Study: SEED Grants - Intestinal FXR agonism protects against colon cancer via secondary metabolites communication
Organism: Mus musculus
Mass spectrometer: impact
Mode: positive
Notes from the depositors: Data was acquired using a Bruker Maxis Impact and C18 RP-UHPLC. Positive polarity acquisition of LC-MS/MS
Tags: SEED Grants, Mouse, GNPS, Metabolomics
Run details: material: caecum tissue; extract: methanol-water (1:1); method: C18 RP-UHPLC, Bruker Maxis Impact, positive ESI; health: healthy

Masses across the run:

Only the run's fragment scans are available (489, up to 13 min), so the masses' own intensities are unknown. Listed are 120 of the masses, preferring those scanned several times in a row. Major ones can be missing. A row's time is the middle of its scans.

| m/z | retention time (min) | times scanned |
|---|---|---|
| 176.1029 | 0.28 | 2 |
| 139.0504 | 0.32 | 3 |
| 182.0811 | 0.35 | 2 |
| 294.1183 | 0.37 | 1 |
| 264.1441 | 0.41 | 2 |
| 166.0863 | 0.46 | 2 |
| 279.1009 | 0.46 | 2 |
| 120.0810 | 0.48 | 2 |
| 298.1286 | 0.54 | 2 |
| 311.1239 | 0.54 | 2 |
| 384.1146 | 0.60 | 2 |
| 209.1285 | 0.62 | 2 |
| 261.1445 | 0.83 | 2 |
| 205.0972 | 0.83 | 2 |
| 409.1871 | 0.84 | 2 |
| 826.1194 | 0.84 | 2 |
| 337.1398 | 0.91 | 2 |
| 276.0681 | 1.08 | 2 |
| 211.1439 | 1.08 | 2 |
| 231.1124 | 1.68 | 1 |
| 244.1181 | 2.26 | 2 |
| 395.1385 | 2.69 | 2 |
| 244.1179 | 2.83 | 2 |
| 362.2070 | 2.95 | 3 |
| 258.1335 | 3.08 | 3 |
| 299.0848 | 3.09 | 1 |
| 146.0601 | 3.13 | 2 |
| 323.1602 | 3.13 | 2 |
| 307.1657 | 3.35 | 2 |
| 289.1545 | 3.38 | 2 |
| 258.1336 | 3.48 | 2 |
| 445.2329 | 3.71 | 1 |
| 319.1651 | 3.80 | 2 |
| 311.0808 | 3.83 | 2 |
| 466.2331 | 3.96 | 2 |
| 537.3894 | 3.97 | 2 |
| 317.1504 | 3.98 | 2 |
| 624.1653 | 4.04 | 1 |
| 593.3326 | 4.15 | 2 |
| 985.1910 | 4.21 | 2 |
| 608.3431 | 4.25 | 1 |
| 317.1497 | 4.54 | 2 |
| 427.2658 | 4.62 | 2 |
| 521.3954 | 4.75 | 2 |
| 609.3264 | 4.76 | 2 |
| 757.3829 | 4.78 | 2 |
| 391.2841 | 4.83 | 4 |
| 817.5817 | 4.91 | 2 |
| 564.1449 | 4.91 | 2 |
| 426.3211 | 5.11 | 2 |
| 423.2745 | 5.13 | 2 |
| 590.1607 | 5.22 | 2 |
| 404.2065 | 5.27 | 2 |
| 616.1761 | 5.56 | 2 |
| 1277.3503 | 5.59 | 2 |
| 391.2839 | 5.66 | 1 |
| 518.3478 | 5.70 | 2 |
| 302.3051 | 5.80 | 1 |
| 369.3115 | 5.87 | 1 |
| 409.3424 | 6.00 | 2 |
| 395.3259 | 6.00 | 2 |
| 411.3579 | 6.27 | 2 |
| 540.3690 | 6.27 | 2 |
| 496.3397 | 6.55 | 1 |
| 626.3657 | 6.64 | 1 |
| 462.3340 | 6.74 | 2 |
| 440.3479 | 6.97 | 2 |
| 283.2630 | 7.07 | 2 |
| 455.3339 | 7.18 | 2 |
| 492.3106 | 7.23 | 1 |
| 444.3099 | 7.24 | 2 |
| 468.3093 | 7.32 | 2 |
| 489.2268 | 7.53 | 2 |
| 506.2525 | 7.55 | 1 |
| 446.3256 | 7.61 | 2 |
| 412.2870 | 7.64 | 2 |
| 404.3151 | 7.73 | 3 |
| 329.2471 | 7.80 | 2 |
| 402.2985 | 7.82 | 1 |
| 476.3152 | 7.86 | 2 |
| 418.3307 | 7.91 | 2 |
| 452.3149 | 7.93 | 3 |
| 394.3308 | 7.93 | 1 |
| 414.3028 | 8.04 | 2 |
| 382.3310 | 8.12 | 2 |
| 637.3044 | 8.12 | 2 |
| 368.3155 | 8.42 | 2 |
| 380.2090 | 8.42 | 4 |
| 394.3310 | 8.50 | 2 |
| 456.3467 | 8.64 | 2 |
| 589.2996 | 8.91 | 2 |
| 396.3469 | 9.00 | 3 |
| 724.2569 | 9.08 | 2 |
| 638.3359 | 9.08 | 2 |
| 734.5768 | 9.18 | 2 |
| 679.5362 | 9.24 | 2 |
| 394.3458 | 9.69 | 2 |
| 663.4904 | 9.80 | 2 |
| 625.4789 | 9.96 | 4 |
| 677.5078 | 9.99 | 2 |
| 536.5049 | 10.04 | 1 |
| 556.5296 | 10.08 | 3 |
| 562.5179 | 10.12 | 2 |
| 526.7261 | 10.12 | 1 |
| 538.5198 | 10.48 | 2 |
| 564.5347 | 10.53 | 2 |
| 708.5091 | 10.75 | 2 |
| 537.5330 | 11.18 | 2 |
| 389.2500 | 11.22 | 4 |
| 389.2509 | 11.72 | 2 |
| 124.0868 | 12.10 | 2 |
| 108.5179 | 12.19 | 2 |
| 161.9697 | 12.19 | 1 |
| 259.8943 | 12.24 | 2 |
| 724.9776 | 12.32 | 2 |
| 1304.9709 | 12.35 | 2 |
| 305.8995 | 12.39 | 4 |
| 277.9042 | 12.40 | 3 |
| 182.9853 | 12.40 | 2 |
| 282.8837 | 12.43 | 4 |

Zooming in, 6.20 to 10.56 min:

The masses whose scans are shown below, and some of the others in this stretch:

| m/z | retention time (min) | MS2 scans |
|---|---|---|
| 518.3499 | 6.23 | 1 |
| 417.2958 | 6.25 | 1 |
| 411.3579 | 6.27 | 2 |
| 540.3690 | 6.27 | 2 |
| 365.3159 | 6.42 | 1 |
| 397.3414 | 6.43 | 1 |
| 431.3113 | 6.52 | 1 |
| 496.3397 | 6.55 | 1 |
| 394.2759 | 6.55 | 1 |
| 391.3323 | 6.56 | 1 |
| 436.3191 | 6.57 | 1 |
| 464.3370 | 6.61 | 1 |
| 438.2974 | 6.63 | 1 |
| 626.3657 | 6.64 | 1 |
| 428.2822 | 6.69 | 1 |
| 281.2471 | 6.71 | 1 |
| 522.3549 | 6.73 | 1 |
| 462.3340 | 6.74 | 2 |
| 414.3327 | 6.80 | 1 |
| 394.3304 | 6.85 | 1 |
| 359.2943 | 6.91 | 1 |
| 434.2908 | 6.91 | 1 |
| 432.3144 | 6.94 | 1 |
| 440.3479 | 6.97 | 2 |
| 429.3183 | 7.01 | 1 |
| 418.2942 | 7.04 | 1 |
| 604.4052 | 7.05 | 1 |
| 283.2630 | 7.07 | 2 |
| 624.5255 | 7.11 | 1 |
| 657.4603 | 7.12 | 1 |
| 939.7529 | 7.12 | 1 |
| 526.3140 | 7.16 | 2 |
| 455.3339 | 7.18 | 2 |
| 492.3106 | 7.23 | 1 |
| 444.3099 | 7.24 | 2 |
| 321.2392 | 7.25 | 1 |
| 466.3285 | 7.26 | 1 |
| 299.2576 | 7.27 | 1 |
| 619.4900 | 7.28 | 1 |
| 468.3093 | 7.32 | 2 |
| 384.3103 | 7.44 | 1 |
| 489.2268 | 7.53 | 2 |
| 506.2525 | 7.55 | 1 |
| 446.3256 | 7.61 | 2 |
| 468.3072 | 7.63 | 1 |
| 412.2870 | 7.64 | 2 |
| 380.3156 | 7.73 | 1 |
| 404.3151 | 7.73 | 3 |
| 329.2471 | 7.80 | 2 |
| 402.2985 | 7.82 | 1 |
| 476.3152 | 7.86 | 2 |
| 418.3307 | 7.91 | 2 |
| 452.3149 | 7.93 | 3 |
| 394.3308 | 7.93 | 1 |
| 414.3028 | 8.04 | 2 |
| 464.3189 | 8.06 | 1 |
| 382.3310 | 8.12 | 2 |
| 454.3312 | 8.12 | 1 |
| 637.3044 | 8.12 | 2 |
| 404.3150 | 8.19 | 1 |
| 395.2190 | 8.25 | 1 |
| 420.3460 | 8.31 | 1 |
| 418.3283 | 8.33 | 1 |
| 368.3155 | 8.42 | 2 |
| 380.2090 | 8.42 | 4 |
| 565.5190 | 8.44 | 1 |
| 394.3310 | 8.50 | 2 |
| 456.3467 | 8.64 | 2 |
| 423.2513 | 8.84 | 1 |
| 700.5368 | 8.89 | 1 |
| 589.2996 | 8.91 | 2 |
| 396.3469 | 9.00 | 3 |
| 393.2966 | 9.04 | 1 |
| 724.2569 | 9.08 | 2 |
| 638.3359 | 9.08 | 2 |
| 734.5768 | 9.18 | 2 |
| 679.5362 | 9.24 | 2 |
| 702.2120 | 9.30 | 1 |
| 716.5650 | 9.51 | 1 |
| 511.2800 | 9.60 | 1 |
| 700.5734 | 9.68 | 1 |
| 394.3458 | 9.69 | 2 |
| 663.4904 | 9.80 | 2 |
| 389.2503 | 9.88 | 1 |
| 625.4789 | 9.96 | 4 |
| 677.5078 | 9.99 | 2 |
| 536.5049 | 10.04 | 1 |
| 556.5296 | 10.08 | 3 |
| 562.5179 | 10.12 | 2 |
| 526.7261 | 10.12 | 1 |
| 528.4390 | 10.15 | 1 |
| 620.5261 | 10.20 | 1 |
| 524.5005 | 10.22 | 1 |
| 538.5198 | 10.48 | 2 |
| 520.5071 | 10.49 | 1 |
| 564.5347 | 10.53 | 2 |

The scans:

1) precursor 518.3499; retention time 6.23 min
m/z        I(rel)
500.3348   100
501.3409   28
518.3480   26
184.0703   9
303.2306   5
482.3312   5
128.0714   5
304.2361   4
Assigned product ions: 500.3348 C30H46NO5+, 303.2306 C20H31O2+, 128.0714 C6H10NO2+. Ion formula probably C30H48NO6+. (p = 0.51)

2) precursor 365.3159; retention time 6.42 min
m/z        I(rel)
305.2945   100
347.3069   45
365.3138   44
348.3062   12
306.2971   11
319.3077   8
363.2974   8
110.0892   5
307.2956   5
Ion formula probably C22H41N2O2+. This scan alone may not settle the call. (p = 0.85)

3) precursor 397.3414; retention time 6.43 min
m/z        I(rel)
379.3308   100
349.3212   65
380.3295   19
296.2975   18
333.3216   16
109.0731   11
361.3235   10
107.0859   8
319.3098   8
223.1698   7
Tentatively the lipid FA 18:1 amide of ornithine (C23H44N2O3, [M+H]+). This scan alone may not settle the call. (p = 0.59)

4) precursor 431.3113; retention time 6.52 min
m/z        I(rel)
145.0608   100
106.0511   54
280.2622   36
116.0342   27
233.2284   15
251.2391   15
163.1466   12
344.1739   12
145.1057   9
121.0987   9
Ion formula probably C22H43N2O6+. This scan alone may not settle the call. (p = 0.77)

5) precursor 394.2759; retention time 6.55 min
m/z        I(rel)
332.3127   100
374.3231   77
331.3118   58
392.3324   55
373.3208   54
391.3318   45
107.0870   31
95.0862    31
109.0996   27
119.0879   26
Ion formula probably C23H40NO2S+. Some main peaks are unassigned, so the spectrum may be mixed.

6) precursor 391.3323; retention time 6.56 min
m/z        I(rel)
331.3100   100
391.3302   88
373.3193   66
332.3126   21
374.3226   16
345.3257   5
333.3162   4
Ion formula probably C24H43N2O2+. This scan alone may not settle the call.

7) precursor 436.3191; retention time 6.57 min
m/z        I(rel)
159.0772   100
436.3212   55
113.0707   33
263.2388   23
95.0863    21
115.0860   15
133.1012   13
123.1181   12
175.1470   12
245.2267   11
Small ions: 133.1012 C10H13+, 115.0860 C5H11N2O+, 113.0707 C5H9N2O+, 95.0863 C7H11+.

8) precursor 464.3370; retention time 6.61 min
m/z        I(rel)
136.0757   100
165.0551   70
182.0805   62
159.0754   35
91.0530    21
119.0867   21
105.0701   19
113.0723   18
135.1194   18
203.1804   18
Assigned ions: 182.0805 C9H12NO3+, 165.0551 C9H9O3+, 136.0757 C8H10NO+. Likely formula C27H45NO5 ([M+H]+, ion C27H46NO5+). (p = 0.71).
Structure candidates for C27H45NO5 [M+H]+, most likely first: 0.12 CCCCCCCC(O)CCCCCCCCCC(=O)NC(Cc1ccc(O)cc1)C(=O)O (in silico) | 0.04 CCCCCCCCCCCCCCCC(O)CC(=O)NC(Cc1ccc(O)cc1)C(=O)O (in silico) | 0.03 O=C(CCCCCCCCCCCCCCCCCO)NC(Cc1ccc(O)cc1)C(=O)O (in silico) | 0.81 other

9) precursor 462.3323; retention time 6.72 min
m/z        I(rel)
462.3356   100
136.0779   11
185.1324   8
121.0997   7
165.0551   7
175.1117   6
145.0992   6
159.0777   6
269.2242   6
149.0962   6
Small ions: 149.0962 C10H13O+.

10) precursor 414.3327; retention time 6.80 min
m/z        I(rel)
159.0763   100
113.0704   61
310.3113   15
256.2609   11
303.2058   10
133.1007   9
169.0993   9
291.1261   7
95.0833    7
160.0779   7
Likely formula C22H43N3O4 ([M+H]+, ion C22H44N3O4+). (p = 0.95).
Structure candidates for C22H43N3O4 [M+H]+, most likely first: 0.06 Citrulline-C16:0, CCCCCCCCCCCCCCCC(=O)NC(CCCNC(N)=O)C(=O)O (in silico) | 0.94 other

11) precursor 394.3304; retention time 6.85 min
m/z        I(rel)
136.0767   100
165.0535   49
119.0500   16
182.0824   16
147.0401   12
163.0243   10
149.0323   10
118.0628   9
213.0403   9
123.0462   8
Fragments: 136.0767 C8H10NO+, 119.0500 C8H7O+. Ion formula probably C24H44NO3+. (p = 0.58)

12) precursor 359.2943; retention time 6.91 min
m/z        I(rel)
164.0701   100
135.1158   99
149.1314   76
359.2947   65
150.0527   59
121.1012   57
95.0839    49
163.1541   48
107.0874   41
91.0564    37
Ion formula probably C24H39O2+. Some main peaks are unassigned, so the spectrum may be mixed.

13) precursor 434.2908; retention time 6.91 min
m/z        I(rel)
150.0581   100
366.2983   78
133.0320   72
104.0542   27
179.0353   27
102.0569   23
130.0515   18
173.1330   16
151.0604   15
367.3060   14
Ion formula probably C22H44NO5S+. This scan alone may not settle the call.

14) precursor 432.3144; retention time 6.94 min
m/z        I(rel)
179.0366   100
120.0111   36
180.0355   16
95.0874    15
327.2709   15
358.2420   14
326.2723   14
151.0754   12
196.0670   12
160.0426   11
Composition C23H46NO4S+; not identified further. This scan alone may not settle the call.

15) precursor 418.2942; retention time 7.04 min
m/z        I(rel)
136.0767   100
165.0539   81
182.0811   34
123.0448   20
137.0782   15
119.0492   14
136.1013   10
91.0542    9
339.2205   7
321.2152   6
Likely formula C25H39NO4 ([M+H]+, ion C25H40NO4+). (p = 0.91) Class: Carboxylic acids and derivatives.

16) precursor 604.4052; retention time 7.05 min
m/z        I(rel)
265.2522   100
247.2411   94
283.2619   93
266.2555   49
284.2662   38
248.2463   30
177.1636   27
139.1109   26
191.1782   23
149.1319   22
Tentatively CCCCCCCCCc1ccc(OCCOCCOCCOCCOCCOCCOCCOCC(=O)O)cc1 (C31H54O10, [M+NH4]+). This scan alone may not settle the call. (p = 0.54).
Structure candidates for C31H54O10 [M+NH4]+, most likely first: 0.54 CCCCCCCCCc1ccc(OCCOCCOCCOCCOCCOCCOCCOCC(=O)O)cc1 | 0.05 CCC(C)CCC(CC)c1ccc(OCCOCCOCCOCCOCCOCCOCCOCC(=O)O)cc1 | 0.41 other

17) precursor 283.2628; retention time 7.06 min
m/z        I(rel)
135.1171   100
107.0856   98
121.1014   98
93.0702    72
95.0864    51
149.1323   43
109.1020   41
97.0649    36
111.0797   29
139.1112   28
Likely formula C18H34O2 ([M+H]+, ion C18H35O2+). (p = 0.87)

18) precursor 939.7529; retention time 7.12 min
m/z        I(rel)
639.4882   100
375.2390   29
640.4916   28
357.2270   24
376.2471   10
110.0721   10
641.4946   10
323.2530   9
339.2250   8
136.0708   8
Fragment formulas: 639.4882 C36H68N2O5P+, 376.2471 C22H34NO4+, 323.2530 C15H35N2O5+. Tentatively the lipid PC 46:4 (C54H100NO8P, [M+NH4]+). (p = 0.70)

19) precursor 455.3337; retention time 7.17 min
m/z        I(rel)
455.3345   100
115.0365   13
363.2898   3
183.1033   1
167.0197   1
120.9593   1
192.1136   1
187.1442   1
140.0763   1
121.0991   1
Ion formula probably C24H48NaO6+. (p = 0.80)

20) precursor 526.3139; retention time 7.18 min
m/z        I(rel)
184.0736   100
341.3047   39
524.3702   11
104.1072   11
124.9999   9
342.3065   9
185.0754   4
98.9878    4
Tentatively the lipid LPS 18:0 (C24H48NO9P, [M+H]+). (p = 0.56)

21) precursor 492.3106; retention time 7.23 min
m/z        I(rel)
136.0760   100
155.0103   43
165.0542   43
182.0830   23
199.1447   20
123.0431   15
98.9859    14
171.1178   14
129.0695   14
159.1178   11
Assigned product ions: 165.0542 C9H9O3+, 136.0760 C8H10NO+, 123.0431 C7H7O2+. Likely formula C31H41NO4 ([M+H]+, ion C31H42NO4+). (p = 0.86)

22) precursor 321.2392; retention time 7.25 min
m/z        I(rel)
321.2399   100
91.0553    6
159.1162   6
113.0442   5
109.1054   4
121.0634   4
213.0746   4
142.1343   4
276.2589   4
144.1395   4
Ion formula probably C18H34NaO3+. This ion alone may not settle the call.

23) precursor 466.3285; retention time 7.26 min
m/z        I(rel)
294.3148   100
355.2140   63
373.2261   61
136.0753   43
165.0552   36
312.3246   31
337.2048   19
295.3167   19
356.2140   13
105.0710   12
Probably LPE O-18:1, C23H48NO6P, as [M+H]+. (p = 0.77)

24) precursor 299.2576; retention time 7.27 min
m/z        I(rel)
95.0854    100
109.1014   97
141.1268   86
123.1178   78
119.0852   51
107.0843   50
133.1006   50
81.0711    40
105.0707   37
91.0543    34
Assigned product ions: 141.1268 C9H17O+, 109.1014 C8H13+, 95.0854 C7H11+. Tentatively 10-Oxooctadecanoic acid, CCCCCCCCC(=O)CCCCCCCCC(=O)O (C18H34O3, [M+H]+). (p = 0.62).
Structure candidates for C18H34O3 [M+H]+, most likely first: 0.62 10-Oxooctadecanoic acid, CCCCCCCCC(=O)CCCCCCCCC(=O)O | 0.38 other

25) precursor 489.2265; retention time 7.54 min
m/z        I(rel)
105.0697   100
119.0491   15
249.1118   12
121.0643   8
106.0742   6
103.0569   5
Ion formula probably C30H33O6+. This ion alone may not settle the call. (p = 0.83)

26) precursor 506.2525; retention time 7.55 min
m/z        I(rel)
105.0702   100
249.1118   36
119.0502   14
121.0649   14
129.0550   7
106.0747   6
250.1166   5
Tentatively Cc1ccc(C2OCC(C3OC(c4ccc(C)cc4)OC4COC(c5ccc(C)cc5)OC43)O2)cc1 or a related isomer (C30H32O6, [M+NH4]+). (p = 0.51).
Structure candidates for C30H32O6 [M+NH4]+, most likely first: 0.19 Cc1ccc(C2OCC(C3OC(c4ccc(C)cc4)OC4COC(c5ccc(C)cc5)OC43)O2)cc1 | 0.81 other

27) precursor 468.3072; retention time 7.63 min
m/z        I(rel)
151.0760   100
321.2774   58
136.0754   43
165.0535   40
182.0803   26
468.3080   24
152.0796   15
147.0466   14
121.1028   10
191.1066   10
Ion formula probably C27H43NNaO4+. This ion alone may not settle the call. (p = 0.88)

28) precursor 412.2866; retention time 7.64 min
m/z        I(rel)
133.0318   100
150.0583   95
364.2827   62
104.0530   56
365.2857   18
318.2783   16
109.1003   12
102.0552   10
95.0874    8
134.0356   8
Fragment formulas: 318.2783 C21H36NO+, 150.0583 C5H12NO2S+, 133.0318 C5H9O2S+, 109.1003 C8H13+, 104.0530 C4H10NS+, 102.0552 C4H8NO2+. Tentatively the lipid FA 18:2 amide of methionine (C23H41NO3S, [M+H]+). (p = 0.60)

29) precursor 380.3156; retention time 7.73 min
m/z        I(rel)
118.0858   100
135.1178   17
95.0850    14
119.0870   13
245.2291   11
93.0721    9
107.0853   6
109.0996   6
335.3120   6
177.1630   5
Tentatively the lipid FA 18:2 amide of valine (C23H41NO3, [M+H]+). (p = 0.64)

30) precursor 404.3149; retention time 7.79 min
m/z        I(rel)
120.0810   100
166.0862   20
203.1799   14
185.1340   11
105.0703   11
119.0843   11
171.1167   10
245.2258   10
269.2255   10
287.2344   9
Assigned ions: 166.0862 C9H12NO2+, 120.0810 C8H10N+. Likely Phe-C16:0, CCCCCCCCCCCCCCCC(=O)NC(Cc1ccccc1)C(=O)O or a close isomer (C25H41NO3, [M+H]+). (p = 0.76).
Structure candidates for C25H41NO3 [M+H]+, most likely first: 0.47 Phe-C16:0, CCCCCCCCCCCCCCCC(=O)NC(Cc1ccccc1)C(=O)O | 0.53 other

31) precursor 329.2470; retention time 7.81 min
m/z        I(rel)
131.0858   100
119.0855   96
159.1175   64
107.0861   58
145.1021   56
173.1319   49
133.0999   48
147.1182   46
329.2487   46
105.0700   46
Composition C22H33O2+; not identified further. (p = 1.00)

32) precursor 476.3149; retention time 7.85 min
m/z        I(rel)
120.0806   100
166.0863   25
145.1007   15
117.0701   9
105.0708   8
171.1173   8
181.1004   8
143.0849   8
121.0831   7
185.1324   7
Diagnostic: 120.0806 phenylalanine immonium. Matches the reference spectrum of FA 22:6 amide of phenylalanine: C31H41NO3, ion [M+H]+.

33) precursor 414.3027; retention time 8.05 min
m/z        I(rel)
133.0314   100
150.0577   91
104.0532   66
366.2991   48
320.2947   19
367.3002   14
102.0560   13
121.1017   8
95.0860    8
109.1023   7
C23H43NO3S, seen as [M+H]+: FA 18:1 amide of methionine.

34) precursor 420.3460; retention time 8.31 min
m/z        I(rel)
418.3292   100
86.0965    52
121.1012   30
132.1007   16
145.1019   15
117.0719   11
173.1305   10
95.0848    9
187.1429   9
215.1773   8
Fragments: 145.1019 C11H13+, 121.1012 C9H13+, 86.0965 C5H12N+. Ion formula probably C26H46NO3+.

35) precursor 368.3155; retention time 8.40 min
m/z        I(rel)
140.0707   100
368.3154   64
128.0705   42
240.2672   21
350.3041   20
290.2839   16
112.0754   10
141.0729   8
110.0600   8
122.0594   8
Peaks explained: 350.3041 C22H40NO2+, 290.2839 C20H36N+, 140.0707 C7H10NO2+, 128.0705 C6H10NO2+, 112.0754 C6H10NO+, 110.0600 C6H8NO+. Composition C22H42NO3+; not identified further. (p = 0.94)

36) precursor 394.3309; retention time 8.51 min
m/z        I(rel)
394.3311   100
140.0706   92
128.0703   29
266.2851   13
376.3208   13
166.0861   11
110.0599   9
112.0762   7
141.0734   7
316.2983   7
Composition C24H44NO3+; not identified further. (p = 0.96)

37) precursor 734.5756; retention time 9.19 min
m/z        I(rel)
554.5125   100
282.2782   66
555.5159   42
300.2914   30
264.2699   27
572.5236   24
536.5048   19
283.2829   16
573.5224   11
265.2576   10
Likely formula C40H79NO10 ([M+H]+, ion C40H80NO10+). (p = 0.96)

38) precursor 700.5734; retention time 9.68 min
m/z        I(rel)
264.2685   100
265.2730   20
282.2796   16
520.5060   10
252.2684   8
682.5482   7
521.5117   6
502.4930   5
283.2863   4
HexCer 18:1;O2/16:0, C40H77NO8, [M+H]+; hexosylceramide by its class-specific fragments.

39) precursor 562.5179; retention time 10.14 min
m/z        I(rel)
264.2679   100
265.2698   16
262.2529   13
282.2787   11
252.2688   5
Assigned ions: 264.2679 C18H34N+, 262.2529 C18H32N+. Lipid: Cer 18:1;O2/18:2 (C36H67NO3, [M+H]+).

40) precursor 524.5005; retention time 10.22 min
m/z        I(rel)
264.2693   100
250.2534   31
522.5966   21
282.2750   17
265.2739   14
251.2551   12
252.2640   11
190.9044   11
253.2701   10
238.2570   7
Ion formula probably C33H66NO3+. This scan alone may not settle the call. (p = 0.70)

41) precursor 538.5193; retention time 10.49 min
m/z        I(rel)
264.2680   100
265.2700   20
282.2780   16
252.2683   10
Lipid: Cer 18:1;O2/16:0 (C34H67NO3, [M+H]+).

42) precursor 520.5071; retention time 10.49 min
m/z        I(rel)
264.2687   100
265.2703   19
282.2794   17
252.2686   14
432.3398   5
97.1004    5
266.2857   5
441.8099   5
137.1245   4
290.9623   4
Cer 18:1;O2/16:0, C34H67NO3, [M+H-H2O]+; ceramide by its class-specific fragments.

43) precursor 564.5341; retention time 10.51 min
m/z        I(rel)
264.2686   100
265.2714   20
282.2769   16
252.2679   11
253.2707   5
Cer 18:1;O2/18:1, C36H69NO3, [M+H]+; ceramide by its class-specific fragments. Double-bond positions are not determined.

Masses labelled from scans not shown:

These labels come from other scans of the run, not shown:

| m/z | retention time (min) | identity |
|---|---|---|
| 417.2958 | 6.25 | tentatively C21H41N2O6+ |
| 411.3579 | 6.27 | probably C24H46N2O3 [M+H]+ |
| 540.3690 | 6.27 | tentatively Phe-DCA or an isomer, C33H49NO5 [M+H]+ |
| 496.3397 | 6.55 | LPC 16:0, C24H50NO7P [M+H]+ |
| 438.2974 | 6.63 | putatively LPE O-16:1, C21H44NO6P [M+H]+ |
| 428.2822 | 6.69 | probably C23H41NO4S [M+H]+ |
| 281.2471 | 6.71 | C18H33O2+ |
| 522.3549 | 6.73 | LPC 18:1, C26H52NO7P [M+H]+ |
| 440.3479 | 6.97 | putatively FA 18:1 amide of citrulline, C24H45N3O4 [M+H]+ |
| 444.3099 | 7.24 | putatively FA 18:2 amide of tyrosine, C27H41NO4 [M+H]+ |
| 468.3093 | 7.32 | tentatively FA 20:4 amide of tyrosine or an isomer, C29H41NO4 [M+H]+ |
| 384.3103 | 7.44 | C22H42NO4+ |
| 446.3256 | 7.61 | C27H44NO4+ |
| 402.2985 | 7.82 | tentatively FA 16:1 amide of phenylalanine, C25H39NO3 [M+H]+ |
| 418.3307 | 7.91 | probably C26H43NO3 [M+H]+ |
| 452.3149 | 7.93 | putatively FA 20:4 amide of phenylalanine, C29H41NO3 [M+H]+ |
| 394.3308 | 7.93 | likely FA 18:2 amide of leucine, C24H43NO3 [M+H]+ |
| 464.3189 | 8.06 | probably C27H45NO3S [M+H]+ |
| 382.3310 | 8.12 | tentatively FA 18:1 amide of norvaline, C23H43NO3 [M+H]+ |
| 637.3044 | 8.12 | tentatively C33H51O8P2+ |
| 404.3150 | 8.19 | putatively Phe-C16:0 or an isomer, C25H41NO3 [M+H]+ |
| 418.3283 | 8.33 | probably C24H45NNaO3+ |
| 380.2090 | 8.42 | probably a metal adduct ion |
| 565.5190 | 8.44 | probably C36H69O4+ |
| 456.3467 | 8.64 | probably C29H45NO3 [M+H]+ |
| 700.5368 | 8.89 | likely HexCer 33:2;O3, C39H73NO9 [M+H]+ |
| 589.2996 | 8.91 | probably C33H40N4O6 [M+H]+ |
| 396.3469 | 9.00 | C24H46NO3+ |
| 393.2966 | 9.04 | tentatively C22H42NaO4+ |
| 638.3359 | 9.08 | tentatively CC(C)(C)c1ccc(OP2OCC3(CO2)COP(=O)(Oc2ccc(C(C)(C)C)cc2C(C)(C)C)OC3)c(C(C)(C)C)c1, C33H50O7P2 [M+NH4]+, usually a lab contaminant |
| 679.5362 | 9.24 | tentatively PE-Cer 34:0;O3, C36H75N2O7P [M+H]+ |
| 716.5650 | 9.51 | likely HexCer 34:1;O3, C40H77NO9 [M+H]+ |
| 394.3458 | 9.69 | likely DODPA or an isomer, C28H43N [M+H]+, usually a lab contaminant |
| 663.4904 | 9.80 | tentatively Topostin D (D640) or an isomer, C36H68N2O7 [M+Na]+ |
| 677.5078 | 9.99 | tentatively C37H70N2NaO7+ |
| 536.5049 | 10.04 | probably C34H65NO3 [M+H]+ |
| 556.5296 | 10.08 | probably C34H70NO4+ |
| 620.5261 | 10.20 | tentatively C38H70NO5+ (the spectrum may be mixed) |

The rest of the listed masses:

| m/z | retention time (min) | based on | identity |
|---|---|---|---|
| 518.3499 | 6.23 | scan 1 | tentatively C30H48NO6+ |
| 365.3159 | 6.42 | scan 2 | tentatively C22H41N2O2+ |
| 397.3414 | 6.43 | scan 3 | tentatively FA 18:1 amide of ornithine, C23H44N2O3 [M+H]+ |
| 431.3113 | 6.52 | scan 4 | tentatively C22H43N2O6+ |
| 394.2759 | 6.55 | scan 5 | tentatively C23H40NO2S+ (the spectrum may be mixed) |
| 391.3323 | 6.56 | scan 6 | tentatively C24H43N2O2+ |
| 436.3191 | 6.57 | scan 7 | unassigned |
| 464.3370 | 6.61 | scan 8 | probably C27H45NO5 [M+H]+ |
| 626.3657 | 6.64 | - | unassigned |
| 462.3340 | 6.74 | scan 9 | unassigned |
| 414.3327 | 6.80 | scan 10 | probably C22H43N3O4 [M+H]+ |
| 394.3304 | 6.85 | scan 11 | tentatively C24H44NO3+ |
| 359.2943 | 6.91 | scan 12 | tentatively C24H39O2+ (the spectrum may be mixed) |
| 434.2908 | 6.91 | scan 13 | tentatively C22H44NO5S+ |
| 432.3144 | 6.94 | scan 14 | probably C23H46NO4S+ |
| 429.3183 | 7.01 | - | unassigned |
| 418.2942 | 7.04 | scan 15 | probably C25H39NO4 [M+H]+ |
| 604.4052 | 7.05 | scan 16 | tentatively CCCCCCCCCc1ccc(OCCOCCOCCOCCOCCOCCOCCOCC(=O)O)cc1, C31H54O10 [M+NH4]+, usually a lab contaminant |
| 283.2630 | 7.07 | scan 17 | probably C18H34O2 [M+H]+ |
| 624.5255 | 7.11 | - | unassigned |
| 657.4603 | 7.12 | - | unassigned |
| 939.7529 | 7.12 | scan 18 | tentatively PC 46:4, C54H100NO8P [M+NH4]+ |
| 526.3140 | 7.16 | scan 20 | tentatively LPS 18:0, C24H48NO9P [M+H]+ |
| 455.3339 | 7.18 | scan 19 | tentatively C24H48NaO6+ |
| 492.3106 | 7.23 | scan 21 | probably C31H41NO4 [M+H]+ |
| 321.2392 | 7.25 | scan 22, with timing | probably [M+Na]+ of the molecule that gives 299.2576 (tentatively 10-Oxooctadecanoic acid) |
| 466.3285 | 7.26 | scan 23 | likely LPE O-18:1, C23H48NO6P [M+H]+ |
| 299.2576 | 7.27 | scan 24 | tentatively 10-Oxooctadecanoic acid, C18H34O3 [M+H]+ |
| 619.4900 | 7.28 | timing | probably [2M+Na]+ of the molecule that gives 299.2576 (tentatively 10-Oxooctadecanoic acid) |
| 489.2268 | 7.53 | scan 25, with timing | probably [M+H]+ of the molecule that gives 506.2525 (C30H32O6), usually a lab contaminant |
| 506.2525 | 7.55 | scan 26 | tentatively Cc1ccc(C2OCC(C3OC(c4ccc(C)cc4)OC4COC(c5ccc(C)cc5)OC43)O2)cc1 or an isomer, C30H32O6 [M+NH4]+, usually a lab contaminant |
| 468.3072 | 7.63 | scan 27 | tentatively C27H43NNaO4+ |
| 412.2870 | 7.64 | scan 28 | tentatively FA 18:2 amide of methionine, C23H41NO3S [M+H]+ |
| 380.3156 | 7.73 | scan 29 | tentatively FA 18:2 amide of valine, C23H41NO3 [M+H]+ |
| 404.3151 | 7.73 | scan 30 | likely Phe-C16:0 or an isomer, C25H41NO3 [M+H]+ |
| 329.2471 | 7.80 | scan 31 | C22H33O2+ |
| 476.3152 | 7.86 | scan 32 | putatively FA 22:6 amide of phenylalanine, C31H41NO3 [M+H]+ |
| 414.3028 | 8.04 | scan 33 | putatively FA 18:1 amide of methionine, C23H43NO3S [M+H]+ |
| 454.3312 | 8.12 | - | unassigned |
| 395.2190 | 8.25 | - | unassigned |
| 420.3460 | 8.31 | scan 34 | tentatively C26H46NO3+ |
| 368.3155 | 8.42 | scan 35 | C22H42NO3+ |
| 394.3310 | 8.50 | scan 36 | C24H44NO3+ |
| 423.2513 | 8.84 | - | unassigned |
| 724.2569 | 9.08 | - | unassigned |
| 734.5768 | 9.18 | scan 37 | probably C40H79NO10 [M+H]+ |
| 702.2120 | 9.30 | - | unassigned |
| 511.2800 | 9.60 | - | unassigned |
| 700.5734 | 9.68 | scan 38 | HexCer 18:1;O2/16:0, C40H77NO8 [M+H]+ |
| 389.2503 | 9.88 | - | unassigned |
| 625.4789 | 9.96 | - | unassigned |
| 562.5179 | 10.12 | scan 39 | Cer 18:1;O2/18:2, C36H67NO3 [M+H]+ |
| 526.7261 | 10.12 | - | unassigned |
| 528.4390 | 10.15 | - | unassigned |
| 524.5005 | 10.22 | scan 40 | tentatively C33H66NO3+ |
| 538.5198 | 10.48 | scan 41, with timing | probably [M+H]+ of the molecule that gives 520.5071 (Cer 18:1;O2/16:0) |
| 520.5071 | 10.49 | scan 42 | Cer 18:1;O2/16:0, C34H67NO3 [M+H-H2O]+ |
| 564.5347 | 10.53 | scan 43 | Cer 18:1;O2/18:1, C36H69NO3 [M+H]+ |

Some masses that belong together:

- At 7.27 min, 3 masses probably come from one molecule, tentatively 10-Oxooctadecanoic acid (C18H34O3): 299.2576 [M+H]+, 321.2392 [M+Na]+ and 619.4900 [2M+Na]+.
- At 7.55 min, 2 masses probably come from one molecule, tentatively Cc1ccc(C2OCC(C3OC(c4ccc(C)cc4)OC4COC(c5ccc(C)cc5)OC43)O2)cc1 or an isomer (C30H32O6), usually a lab contaminant: 506.2525 [M+NH4]+ and 489.2268 [M+H]+.
- At 10.49 min, 2 masses probably come from one molecule, Cer 18:1;O2/16:0 (C34H67NO3): 520.5071 [M+H-H2O]+ and 538.5198 [M+H]+.